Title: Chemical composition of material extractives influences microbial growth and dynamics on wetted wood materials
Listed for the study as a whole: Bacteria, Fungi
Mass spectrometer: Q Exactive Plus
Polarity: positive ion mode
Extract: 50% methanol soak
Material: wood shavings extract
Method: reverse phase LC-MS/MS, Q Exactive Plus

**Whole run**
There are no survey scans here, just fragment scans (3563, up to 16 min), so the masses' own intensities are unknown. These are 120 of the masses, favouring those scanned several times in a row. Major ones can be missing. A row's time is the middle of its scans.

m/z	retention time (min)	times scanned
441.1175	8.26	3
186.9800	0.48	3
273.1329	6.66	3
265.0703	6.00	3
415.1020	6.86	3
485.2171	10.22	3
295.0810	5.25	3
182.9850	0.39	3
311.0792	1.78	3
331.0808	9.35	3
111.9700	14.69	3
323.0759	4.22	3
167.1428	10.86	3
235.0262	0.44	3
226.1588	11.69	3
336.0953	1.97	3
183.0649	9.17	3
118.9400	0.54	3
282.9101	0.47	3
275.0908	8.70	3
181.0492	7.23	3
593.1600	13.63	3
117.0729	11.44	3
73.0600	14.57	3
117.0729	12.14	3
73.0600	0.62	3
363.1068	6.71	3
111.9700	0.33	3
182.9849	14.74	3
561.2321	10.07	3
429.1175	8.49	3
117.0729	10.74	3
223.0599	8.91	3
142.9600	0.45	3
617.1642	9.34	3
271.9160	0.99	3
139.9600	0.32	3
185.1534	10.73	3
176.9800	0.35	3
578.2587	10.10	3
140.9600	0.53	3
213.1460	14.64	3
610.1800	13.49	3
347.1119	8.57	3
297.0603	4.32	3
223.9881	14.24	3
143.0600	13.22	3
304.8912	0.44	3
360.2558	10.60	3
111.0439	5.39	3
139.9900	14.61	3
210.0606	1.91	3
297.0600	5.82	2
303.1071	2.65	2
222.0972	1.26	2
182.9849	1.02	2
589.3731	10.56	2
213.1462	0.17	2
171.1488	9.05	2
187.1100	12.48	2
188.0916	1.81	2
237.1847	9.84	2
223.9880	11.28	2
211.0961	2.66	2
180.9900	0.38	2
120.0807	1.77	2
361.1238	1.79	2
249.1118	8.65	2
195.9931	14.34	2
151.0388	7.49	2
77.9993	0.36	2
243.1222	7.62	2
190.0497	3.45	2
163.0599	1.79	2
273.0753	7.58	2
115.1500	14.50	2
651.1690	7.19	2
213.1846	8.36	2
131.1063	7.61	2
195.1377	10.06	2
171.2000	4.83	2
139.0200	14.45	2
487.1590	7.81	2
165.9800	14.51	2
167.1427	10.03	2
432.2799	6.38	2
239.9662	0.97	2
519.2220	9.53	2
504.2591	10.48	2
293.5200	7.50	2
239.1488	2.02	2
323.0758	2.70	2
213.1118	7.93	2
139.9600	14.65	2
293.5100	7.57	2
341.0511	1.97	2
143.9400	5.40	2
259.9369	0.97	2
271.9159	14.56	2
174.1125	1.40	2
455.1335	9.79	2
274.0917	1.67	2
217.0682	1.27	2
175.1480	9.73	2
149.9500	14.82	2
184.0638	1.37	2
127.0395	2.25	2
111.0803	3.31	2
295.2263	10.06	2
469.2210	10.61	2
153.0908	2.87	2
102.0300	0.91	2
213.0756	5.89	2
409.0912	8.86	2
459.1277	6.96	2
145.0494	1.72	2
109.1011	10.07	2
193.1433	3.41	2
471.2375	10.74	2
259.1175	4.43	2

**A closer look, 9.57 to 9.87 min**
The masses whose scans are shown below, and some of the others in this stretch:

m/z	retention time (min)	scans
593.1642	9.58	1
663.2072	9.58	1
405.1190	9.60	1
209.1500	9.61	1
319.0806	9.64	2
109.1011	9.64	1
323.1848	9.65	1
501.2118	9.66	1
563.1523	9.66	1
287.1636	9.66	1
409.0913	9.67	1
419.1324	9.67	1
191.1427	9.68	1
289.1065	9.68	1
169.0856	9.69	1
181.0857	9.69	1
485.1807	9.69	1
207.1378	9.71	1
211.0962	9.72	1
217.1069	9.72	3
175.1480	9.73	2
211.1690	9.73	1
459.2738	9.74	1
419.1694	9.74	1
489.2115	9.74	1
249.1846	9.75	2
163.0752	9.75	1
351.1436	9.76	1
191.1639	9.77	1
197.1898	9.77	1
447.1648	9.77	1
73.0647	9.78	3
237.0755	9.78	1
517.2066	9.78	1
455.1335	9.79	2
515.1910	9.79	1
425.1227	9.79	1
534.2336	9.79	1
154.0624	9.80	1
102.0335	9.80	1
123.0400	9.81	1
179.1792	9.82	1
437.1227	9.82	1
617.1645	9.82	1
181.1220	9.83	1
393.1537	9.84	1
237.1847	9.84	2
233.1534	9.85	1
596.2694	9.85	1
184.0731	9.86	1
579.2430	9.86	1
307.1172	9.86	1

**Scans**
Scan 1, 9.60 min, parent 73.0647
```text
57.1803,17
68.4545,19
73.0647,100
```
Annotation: Ion formula C4H9O+; adduct and structure open. Possibly formed in the source.

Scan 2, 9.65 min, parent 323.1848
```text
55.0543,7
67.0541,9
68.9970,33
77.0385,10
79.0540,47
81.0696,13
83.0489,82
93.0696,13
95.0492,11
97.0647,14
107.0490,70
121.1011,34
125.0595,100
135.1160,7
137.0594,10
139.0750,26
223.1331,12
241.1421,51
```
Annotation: Likely formula C18H26O5 ([M+H]+, ion C18H27O5+).
Annotated peaks:
241.1421 = C13H21O4+ (C5H6O lost)
223.1331 = C13H19O3+ (C5H8O2 lost)
139.0750 = C8H11O2+ (C10H16O3 lost)
137.0594 = C8H9O2+ (C10H18O3 lost)
135.1160 = C10H15+ (C8H12O5 lost)
125.0595 = C7H9O2+ (C11H18O3 lost)
121.1011 = C9H13+
107.0490 = C7H7O+
97.0647 = C6H9O+
95.0492 = C6H7O+
93.0696 = C7H9+
83.0489 = C5H7O+
81.0696 = C6H9+
79.0540 = C6H7+
77.0385 = C6H5+
68.9970 = C3HO2+
67.0541 = C5H7+
55.0543 = C4H7+

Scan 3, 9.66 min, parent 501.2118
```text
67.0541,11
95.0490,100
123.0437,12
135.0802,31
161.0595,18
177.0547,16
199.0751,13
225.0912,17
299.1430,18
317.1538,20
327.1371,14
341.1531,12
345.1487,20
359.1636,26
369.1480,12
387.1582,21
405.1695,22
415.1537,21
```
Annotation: Best ion formula, uncertain: C27H33O9+.
Annotated peaks:
415.1537 = C26H23O5+
405.1695 = C25H25O5+
387.1582 = C25H23O4+
369.1480 = C25H21O3+
359.1636 = C24H23O3+
341.1531 = C24H21O2+
317.1538 = C22H21O2+ (C5H12O7 lost)
225.0912 = C15H13O2+
199.0751 = C13H11O2+
177.0547 = C10H9O3+
161.0595 = C10H9O2+
135.0802 = C9H11O+
123.0437 = C7H7O2+
95.0490 = C6H7O+
67.0541 = C5H7+

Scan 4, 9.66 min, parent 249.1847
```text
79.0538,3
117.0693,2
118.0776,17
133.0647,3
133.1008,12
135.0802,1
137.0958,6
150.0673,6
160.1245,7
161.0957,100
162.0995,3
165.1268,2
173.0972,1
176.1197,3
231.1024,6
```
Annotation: Ion formula C16H25O2+; adduct and structure open. Possibly formed in the source.
Annotated peaks:
161.0957 = C11H13O+ (C5H12O lost)
137.0958 = C9H13O+ (C7H12O lost)
133.1008 = C10H13+ (C6H12O2 lost)
118.0776 = C9H10+•

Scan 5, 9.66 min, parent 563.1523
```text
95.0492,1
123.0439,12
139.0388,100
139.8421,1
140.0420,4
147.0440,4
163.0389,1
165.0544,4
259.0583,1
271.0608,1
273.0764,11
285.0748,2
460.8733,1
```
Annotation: Ion formula C30H27O11+; adduct and structure open. Likely class: Flavonoids.
Annotated peaks:
273.0764 = C15H13O5+
165.0544 = C9H9O3+
139.0388 = C7H7O3+
123.0439 = C7H7O2+

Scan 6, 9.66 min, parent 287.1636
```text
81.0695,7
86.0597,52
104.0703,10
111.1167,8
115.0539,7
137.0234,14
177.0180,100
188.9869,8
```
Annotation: Low-mass fragments fit 115.0539 C9H7+, 111.1167 C8H15+, 86.0597 C4H8NO+, 81.0695 C6H9+.

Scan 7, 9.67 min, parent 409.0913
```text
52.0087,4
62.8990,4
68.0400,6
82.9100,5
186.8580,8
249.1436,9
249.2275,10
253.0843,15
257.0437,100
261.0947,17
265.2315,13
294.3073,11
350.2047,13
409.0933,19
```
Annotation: Likely formula C22H16O8 ([M+H]+, ion C22H17O8+). This scan alone may not settle the call.
Annotated peaks:
409.0933 = precursor
257.0437 = C14H9O5+ (C8H8O3 lost)
253.0843 = C16H13O3+ (C6H4O5 lost)

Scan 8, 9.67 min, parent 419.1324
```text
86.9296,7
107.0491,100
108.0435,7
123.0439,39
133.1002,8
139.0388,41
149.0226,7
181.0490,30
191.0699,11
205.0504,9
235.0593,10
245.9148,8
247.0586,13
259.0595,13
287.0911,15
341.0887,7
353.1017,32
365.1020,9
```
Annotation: Ion formula C21H23O9+; adduct and structure open.
Annotated peaks:
365.1020 = C21H17O6+ (3 H2O lost)
353.1017 = C20H17O6+
287.0911 = C16H15O5+ (C5H8O4 lost)
259.0595 = C14H11O5+ (C7H12O4 lost)
247.0586 = C13H11O5+ (C8H12O4 lost)
235.0593 = C12H11O5+ (C9H12O4 lost)
205.0504 = C11H9O4+
191.0699 = C11H11O3+
181.0490 = C9H9O4+
149.0226 = C8H5O3+
139.0388 = C7H7O3+
133.1002 = C10H13+
123.0439 = C7H7O2+
107.0491 = C7H7O+
Possible structures for C21H24O10 [M+H-H2O]+ (probability):
OCC1OC(c2c(O)cc3c(c2O)CC(O)C(c2cccc(O)c2)O3)C(O)C(O)C1O (0.16)
Nothofagin, O=C(CCc1ccc(O)cc1)c1c(O)cc(O)c(C2OC(CO)C(O)C(O)C2O)c1O (0.06)
Phloridzin, O=C(CCc1ccc(O)cc1)c1c(O)cc(O)cc1OC1OC(CO)C(O)C(O)C1O (0.04)
not listed (0.74)

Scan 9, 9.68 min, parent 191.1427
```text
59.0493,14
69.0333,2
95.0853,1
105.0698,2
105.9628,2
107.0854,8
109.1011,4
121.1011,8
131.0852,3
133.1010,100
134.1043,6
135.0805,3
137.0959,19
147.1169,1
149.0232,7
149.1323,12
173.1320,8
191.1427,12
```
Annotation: Ion formula C13H19O+; adduct and structure open.
Annotated peaks:
191.1427 = precursor
173.1320 = C13H17+ (H2O lost)
149.1323 = C11H17+ (C2H2O lost)
137.0959 = C9H13O+ (C4H6 lost)
133.1010 = C10H13+ (C3H6O lost)
121.1011 = C9H13+ (C4H6O lost)
107.0854 = C8H11+ (C5H8O lost)
59.0493 = C3H7O+ (C10H12 lost)

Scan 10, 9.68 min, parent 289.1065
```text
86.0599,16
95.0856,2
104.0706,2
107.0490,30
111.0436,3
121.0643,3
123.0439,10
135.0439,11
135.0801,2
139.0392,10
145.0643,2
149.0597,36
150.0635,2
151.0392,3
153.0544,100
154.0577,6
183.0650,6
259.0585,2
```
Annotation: Likely formula C16H16O5 ([M+H]+, ion C16H17O5+).
Annotated peaks:
183.0650 = C9H11O4+ (C7H6O lost)
153.0544 = C8H9O3+ (C8H8O2 lost)
149.0597 = C9H9O2+ (C7H8O3 lost)
139.0392 = C7H7O3+ (C9H10O2 lost)
135.0439 = C8H7O2+ (C8H10O3 lost)
123.0439 = C7H7O2+ (C9H10O3 lost)
107.0490 = C7H7O+ (C9H10O4 lost)

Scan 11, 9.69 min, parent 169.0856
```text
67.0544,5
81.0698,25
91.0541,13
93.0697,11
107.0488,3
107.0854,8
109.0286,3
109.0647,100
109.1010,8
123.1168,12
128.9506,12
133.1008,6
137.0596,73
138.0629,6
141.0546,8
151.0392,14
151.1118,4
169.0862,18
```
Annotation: Ion formula C9H13O3+; adduct and structure open.
Annotated peaks:
169.0862 = precursor
141.0546 = C7H9O3+ (C2H4 lost)
137.0596 = C8H9O2+ (CH4O lost)
109.0647 = C7H9O+ (C2H4O2 lost)
107.0854 = C8H11+ (CH2O3 lost)
93.0697 = C7H9+ (C2H4O3 lost)
91.0541 = C7H7+ (C2H6O3 lost)
81.0698 = C6H9+ (C3H4O3 lost)
67.0544 = C5H7+ (C4H6O3 lost)

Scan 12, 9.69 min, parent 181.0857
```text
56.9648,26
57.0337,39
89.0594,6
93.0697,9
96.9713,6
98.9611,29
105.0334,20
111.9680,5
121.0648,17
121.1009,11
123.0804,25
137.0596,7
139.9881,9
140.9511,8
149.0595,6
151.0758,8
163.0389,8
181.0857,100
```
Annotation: Best ion formula, uncertain: C10H13O3+.
Annotated peaks:
181.0857 = precursor
151.0758 = C9H11O2+ (CH2O lost)
149.0595 = C9H9O2+ (CH4O lost)
137.0596 = C8H9O2+ (C2H4O lost)
123.0804 = C8H11O+ (C2H2O2 lost)
121.0648 = C8H9O+ (C2H4O2 lost)
105.0334 = C7H5O+ (C3H8O2 lost)
93.0697 = C7H9+ (C3H4O3 lost)
89.0594 = C4H9O2+ (C6H4O lost)
57.0337 = C3H5O+ (C7H8O2 lost)

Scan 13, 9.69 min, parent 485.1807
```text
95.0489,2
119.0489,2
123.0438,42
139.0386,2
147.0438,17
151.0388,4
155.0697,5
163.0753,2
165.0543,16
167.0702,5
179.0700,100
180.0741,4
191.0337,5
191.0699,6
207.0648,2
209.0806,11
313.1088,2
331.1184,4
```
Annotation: Tentative formulas, best first: C26H29O9+ 0.84. Under C26H29O9+: fragment formulas: 209.0806 C11H13O4+, 191.0699 C11H11O3+, 191.0337 C10H7O4+, 179.0700 C10H11O3+, 167.0702 C9H11O3+, 165.0543 C9H9O3+, 155.0697 C8H11O3+, 151.0388 C8H7O3+, 147.0438 C9H7O2+, 123.0438 C7H7O2+.

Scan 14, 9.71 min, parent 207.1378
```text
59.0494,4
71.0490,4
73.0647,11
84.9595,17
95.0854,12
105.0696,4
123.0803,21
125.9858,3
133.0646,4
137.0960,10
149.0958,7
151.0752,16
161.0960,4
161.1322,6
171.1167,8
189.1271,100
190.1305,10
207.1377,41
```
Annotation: Ion formula C13H19O2+; adduct and structure open.
Annotated peaks:
207.1377 = precursor
189.1271 = C13H17O+ (H2O lost)
171.1167 = C13H15+ (2 H2O lost)
161.1322 = C12H17+ (CH2O2 lost)
151.0752 = C9H11O2+ (C4H8 lost)
149.0958 = C10H13O+ (C3H6O lost)
137.0960 = C9H13O+ (C4H6O lost)
133.0646 = C9H9O+ (C4H10O lost)
123.0803 = C8H11O+ (C5H8O lost)
95.0854 = C7H11+ (C6H8O2 lost)
73.0647 = C4H9O+ (C9H10O lost)
59.0494 = C3H7O+ (C10H12O lost)

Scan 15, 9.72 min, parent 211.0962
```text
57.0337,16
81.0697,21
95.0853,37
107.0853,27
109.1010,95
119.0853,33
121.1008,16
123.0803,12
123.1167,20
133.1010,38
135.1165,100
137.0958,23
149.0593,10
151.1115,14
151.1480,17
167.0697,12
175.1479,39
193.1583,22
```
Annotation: Tentatively 2-(2-Hydroxyethoxy)ethyl benzoate, O=C(OCCOCCO)c1ccccc1 (C11H14O4, [M+H]+). Likely class: Benzene and substituted derivatives.
Annotated peaks:
167.0697 = C9H11O3+ (C2H4O lost)
149.0593 = C9H9O2+ (C2H6O2 lost)
137.0958 = C9H13O+ (C2H2O3 lost)
133.1010 = C10H13+ (CH2O4 lost)
123.1167 = C9H15+ (C2O4 lost)
123.0803 = C8H11O+ (C3H4O3 lost)
121.1008 = C9H13+ (C2H2O4 lost)
119.0853 = C9H11+ (C2H4O4 lost)
109.1010 = C8H13+ (C3H2O4 lost)
107.0853 = C8H11+ (C3H4O4 lost)
95.0853 = C7H11+ (C4H4O4 lost)
81.0697 = C6H9+ (C5H6O4 lost)
57.0337 = C3H5O+ (C8H10O3 lost)
Possible structures for C11H14O4 [M+H]+ (probability):
2-(2-Hydroxyethoxy)ethyl benzoate, O=C(OCCOCCO)c1ccccc1 (0.58)
not listed (0.42)

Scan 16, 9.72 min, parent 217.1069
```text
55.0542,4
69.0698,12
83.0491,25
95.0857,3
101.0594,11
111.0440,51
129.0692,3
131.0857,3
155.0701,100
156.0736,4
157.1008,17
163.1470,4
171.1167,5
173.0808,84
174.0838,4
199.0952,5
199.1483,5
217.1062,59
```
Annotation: Tentatively Lactone G (AA-DEG), O=C1CCCCC(=O)OCCOCCO1 (C10H16O5, [M+H]+).
Annotated peaks:
217.1062 = precursor
199.0952 = C10H15O4+ (H2O lost)
173.0808 = C8H13O4+ (C2H4O lost)
155.0701 = C8H11O3+ (C2H6O2 lost)
111.0440 = C6H7O2+ (C4H10O3 lost)
101.0594 = C5H9O2+ (C5H8O3 lost)
83.0491 = C5H7O+ (C5H10O4 lost)
69.0698 = C5H9+ (C5H8O5 lost)
55.0542 = C4H7+ (C6H10O5 lost)
Possible structures for C10H16O5 [M+H]+ (probability):
Lactone G (AA-DEG), O=C1CCCCC(=O)OCCOCCO1 (0.60)
not listed (0.40)

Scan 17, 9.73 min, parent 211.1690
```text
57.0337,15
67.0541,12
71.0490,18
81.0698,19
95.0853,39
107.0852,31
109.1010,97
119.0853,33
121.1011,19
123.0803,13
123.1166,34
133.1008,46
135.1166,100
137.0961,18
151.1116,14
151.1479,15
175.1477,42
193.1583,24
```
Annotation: Ion formula C13H23O2+; adduct and structure open.
Annotated peaks:
193.1583 = C13H21O+ (H2O lost)
175.1477 = C13H19+ (2 H2O lost)
151.1479 = C11H19+ (C2H4O2 lost)
151.1116 = C10H15O+ (C3H8O lost)
137.0961 = C9H13O+ (C4H10O lost)
135.1166 = C10H15+ (C3H8O2 lost)
133.1008 = C10H13+
123.1166 = C9H15+ (C4H8O2 lost)
123.0803 = C8H11O+ (C5H12O lost)
121.1011 = C9H13+ (C4H10O2 lost)
109.1010 = C8H13+ (C5H10O2 lost)
107.0852 = C8H11+ (C5H12O2 lost)
95.0853 = C7H11+ (C6H12O2 lost)
81.0698 = C6H9+ (C7H14O2 lost)
71.0490 = C4H7O+ (C9H16O lost)
67.0541 = C5H7+ (C8H16O2 lost)
57.0337 = C3H5O+ (C10H18O lost)

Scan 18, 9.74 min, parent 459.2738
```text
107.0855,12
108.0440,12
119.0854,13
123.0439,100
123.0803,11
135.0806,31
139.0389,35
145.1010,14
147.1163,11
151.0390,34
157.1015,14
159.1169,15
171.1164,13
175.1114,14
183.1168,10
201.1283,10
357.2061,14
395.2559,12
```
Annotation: Best ion formula, uncertain: C27H39O6+.
Annotated peaks:
395.2559 = C26H35O3+ (CH2O2 + H2O lost)
357.2061 = C22H29O4+ (C5H10O2 lost)
201.1283 = C14H17O+
183.1168 = C14H15+
175.1114 = C12H15O+
171.1164 = C13H15+
159.1169 = C12H15+
157.1015 = C12H13+
151.0390 = C8H7O3+
147.1163 = C11H15+
145.1010 = C11H13+
139.0389 = C7H7O3+
135.0806 = C9H11O+
123.0803 = C8H11O+
123.0439 = C7H7O2+
119.0854 = C9H11+
107.0855 = C8H11+

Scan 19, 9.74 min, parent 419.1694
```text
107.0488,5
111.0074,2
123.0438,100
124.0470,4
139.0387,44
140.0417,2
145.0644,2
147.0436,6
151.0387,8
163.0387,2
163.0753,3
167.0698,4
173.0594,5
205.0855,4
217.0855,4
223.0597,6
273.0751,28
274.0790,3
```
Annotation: Likely CCCCCCOC(=O)OC1Cc2c(O)cc(O)cc2OC1c1ccc(O)c(O)c1 (C22H26O8, [M+H]+).
Annotated peaks:
273.0751 = C15H13O5+ (C7H14O3 lost)
223.0597 = C11H11O5+ (C11H16O3 lost)
173.0594 = C11H9O2+
151.0387 = C8H7O3+
147.0436 = C9H7O2+
139.0387 = C7H7O3+
123.0438 = C7H7O2+
107.0488 = C7H7O+ hydroxybenzyl
Possible structures for C22H26O8 [M+H]+ (probability):
CCCCCCOC(=O)OC1Cc2c(O)cc(O)cc2OC1c1ccc(O)c(O)c1 (0.70)
not listed (0.30)

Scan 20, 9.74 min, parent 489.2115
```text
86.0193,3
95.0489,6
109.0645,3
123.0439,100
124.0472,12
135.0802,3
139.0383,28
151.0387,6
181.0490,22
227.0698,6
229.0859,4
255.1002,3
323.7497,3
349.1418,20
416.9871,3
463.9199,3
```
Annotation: Best ion formula, uncertain: C26H33O9+.
Annotated peaks:
227.0698 = C14H11O3+
181.0490 = C9H9O4+
151.0387 = C8H7O3+
139.0383 = C7H7O3+
123.0439 = C7H7O2+
95.0489 = C6H7O+

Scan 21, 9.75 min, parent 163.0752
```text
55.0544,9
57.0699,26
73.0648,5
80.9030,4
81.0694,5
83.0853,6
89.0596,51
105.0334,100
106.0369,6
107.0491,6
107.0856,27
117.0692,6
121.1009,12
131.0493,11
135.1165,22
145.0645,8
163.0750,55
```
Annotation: Ion formula C10H11O2+; adduct and structure open.
Annotated peaks:
163.0750 = precursor
145.0645 = C10H9O+ (H2O lost)
131.0493 = C9H7O+ (CH4O lost)
117.0692 = C9H9+ (CH2O2 lost)
107.0856 = C8H11+ (C2O2 lost)
107.0491 = C7H7O+ (C3H4O lost)
105.0334 = C7H5O+ (C3H6O lost)
81.0694 = C6H9+ (C4H2O2 lost)
55.0544 = C4H7+ (C6H4O2 lost)

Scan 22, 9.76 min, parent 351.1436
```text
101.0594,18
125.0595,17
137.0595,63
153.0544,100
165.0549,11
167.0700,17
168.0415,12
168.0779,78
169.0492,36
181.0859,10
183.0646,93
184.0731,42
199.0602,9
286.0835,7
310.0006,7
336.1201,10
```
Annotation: C18H23O7+ fits the precursor's mass; [M+H]+ of C18H22O7. Structure not assigned.
Annotated peaks:
199.0602 = C9H11O5+ (C9H12O2 lost)
183.0646 = C9H11O4+ (C9H12O3 lost)
181.0859 = C10H13O3+ (C8H10O4 lost)
169.0492 = C8H9O4+ (C10H14O3 lost)
168.0779 = C9H12O3+•
168.0415 = C8H8O4+•
167.0700 = C9H11O3+ (C9H12O4 lost)
165.0549 = C9H9O3+ (C9H14O4 lost)
153.0544 = C8H9O3+ (C10H14O4 lost)
137.0595 = C8H9O2+
125.0595 = C7H9O2+
101.0594 = C5H9O2+

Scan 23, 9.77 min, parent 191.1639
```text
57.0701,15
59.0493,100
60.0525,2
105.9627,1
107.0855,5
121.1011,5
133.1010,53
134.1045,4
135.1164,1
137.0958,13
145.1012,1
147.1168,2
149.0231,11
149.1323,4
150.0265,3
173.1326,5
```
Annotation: Likely formula C10H22O3 ([M+H]+, ion C10H23O3+). Likely class: Organooxygen compounds.
Annotated peaks:
121.1011 = C9H13+
107.0855 = C8H11+
59.0493 = C3H7O+ (C7H16O2 lost)
57.0701 = C4H9+ (C6H14O3 lost)

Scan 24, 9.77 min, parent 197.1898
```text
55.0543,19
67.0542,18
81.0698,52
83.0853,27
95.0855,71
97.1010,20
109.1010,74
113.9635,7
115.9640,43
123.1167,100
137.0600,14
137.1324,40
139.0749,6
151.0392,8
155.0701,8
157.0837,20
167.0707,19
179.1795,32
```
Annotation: Ion formula C13H25O+; adduct and structure open.
Annotated peaks:
179.1795 = C13H23+ (H2O lost)
137.1324 = C10H17+ (C3H8O lost)
123.1167 = C9H15+ (C4H10O lost)
109.1010 = C8H13+ (C5H12O lost)
97.1010 = C7H13+ (C6H12O lost)
95.0855 = C7H11+ (C6H14O lost)
83.0853 = C6H11+ (C7H14O lost)
81.0698 = C6H9+ (C7H16O lost)
67.0542 = C5H7+ (C8H18O lost)
55.0543 = C4H7+ (C9H18O lost)

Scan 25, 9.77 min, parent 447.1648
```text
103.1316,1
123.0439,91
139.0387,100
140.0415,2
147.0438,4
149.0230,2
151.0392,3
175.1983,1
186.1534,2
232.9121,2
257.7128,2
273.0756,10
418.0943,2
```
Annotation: Best ion formula, uncertain: C23H27O9+.
Annotated peaks:
273.0756 = C15H13O5+ (C8H14O4 lost)
139.0387 = C7H7O3+
123.0439 = C7H7O2+

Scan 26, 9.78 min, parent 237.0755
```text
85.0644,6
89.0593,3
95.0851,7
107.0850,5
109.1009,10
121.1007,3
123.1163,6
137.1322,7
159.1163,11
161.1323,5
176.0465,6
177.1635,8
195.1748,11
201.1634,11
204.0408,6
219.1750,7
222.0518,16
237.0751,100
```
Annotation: Best ion formula, uncertain: C12H13O5+.

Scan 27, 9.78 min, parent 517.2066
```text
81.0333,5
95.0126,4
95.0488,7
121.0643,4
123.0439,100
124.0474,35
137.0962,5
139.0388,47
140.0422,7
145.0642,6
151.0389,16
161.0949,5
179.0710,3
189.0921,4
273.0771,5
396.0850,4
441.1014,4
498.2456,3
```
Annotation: Likely formula C27H32O10 ([M+H]+, ion C27H33O10+).
Annotated peaks:
161.0949 = C11H13O+
151.0389 = C8H7O3+
145.0642 = C10H9O+
139.0388 = C7H7O3+
137.0962 = C9H13O+
123.0439 = C7H7O2+
121.0643 = C8H9O+
95.0488 = C6H7O+
95.0126 = C5H3O2+
81.0333 = C5H5O+

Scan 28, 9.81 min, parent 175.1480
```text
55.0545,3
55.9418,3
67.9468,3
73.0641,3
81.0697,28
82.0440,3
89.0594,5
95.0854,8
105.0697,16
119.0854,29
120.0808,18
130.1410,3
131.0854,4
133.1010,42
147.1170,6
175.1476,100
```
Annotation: Precursor loses C2H4 to 147.1170, C3H6 to 133.1010, C4H8 to 119.0854. Tentative formulas, best first: C13H19+ 0.82. Under C13H19+: fragments: 147.1170 C11H15+, 133.1010 C10H13+, 131.0854 C10H11+, 119.0854 C9H11+, 105.0697 C8H9+, 95.0854 C7H11+, 81.0697 C6H9+, 55.0545 C4H7+.

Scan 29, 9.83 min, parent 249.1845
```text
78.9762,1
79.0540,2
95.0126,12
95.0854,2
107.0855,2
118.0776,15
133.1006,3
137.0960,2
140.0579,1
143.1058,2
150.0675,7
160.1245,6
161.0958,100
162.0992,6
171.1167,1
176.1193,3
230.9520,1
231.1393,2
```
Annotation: Ion formula C16H25O2+; adduct and structure open. Possibly formed in the source.
Annotated peaks:
161.0958 = C11H13O+ (C5H12O lost)
118.0776 = C9H10+•
95.0126 = C5H3O2+ (C11H22 lost)

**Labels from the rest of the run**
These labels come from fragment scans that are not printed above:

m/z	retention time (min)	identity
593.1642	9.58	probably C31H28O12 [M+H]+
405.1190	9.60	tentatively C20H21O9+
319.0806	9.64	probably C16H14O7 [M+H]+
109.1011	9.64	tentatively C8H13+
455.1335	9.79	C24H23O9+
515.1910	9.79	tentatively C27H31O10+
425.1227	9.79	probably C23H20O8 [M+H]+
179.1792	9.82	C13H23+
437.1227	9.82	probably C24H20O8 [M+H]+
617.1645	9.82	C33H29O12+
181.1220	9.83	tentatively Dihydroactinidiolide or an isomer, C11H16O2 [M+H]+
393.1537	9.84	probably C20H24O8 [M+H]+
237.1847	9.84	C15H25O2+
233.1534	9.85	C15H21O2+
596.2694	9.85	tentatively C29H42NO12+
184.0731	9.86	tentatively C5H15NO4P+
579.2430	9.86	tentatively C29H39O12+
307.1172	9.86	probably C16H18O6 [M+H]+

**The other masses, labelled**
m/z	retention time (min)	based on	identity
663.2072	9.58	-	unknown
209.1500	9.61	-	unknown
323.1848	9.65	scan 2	probably C18H26O5 [M+H]+
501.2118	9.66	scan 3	tentatively C27H33O9+
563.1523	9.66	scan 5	C30H27O11+
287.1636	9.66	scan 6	unknown
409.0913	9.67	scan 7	probably C22H16O8 [M+H]+
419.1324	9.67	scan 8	C21H23O9+
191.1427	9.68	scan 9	C13H19O+
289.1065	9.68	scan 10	probably C16H16O5 [M+H]+
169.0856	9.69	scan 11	C9H13O3+
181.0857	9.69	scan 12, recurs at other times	tentatively C10H13O3+ (perhaps background, or a peak's tail)
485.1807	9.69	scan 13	unknown
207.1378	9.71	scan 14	C13H19O2+
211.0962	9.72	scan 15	tentatively 2-(2-Hydroxyethoxy)ethyl benzoate, C11H14O4 [M+H]+, usually a lab contaminant
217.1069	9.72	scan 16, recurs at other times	tentatively Lactone G (AA-DEG), C10H16O5 [M+H]+, usually a lab contaminant (perhaps background, or a peak's tail)
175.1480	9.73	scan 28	unknown
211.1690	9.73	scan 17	C13H23O2+
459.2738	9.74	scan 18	tentatively C27H39O6+
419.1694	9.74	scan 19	likely CCCCCCOC(=O)OC1Cc2c(O)cc(O)cc2OC1c1ccc(O)c(O)c1, C22H26O8 [M+H]+
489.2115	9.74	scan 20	tentatively C26H33O9+
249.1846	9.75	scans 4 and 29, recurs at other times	C16H25O2+ (perhaps background, or a peak's tail)
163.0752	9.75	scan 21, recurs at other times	C10H11O2+ (perhaps background, or a peak's tail)
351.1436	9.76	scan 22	probably C18H22O7 [M+H]+
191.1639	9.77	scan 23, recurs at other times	probably C10H22O3 [M+H]+ (perhaps background, or a peak's tail)
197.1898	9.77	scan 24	C13H25O+
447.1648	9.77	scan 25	tentatively C23H27O9+
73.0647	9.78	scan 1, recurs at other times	probably C4H9O+ (perhaps background, or a peak's tail)
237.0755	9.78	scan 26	tentatively C12H13O5+
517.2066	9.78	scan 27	probably C27H32O10 [M+H]+
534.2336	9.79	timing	probably [M+NH4]+ of the molecule that gives 517.2066 (C27H32O10)
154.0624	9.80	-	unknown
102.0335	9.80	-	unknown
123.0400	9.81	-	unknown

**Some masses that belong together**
- At 9.78 min, 2 masses probably come from one molecule, C27H32O10: 517.2066 [M+H]+ and 534.2336 [M+NH4]+.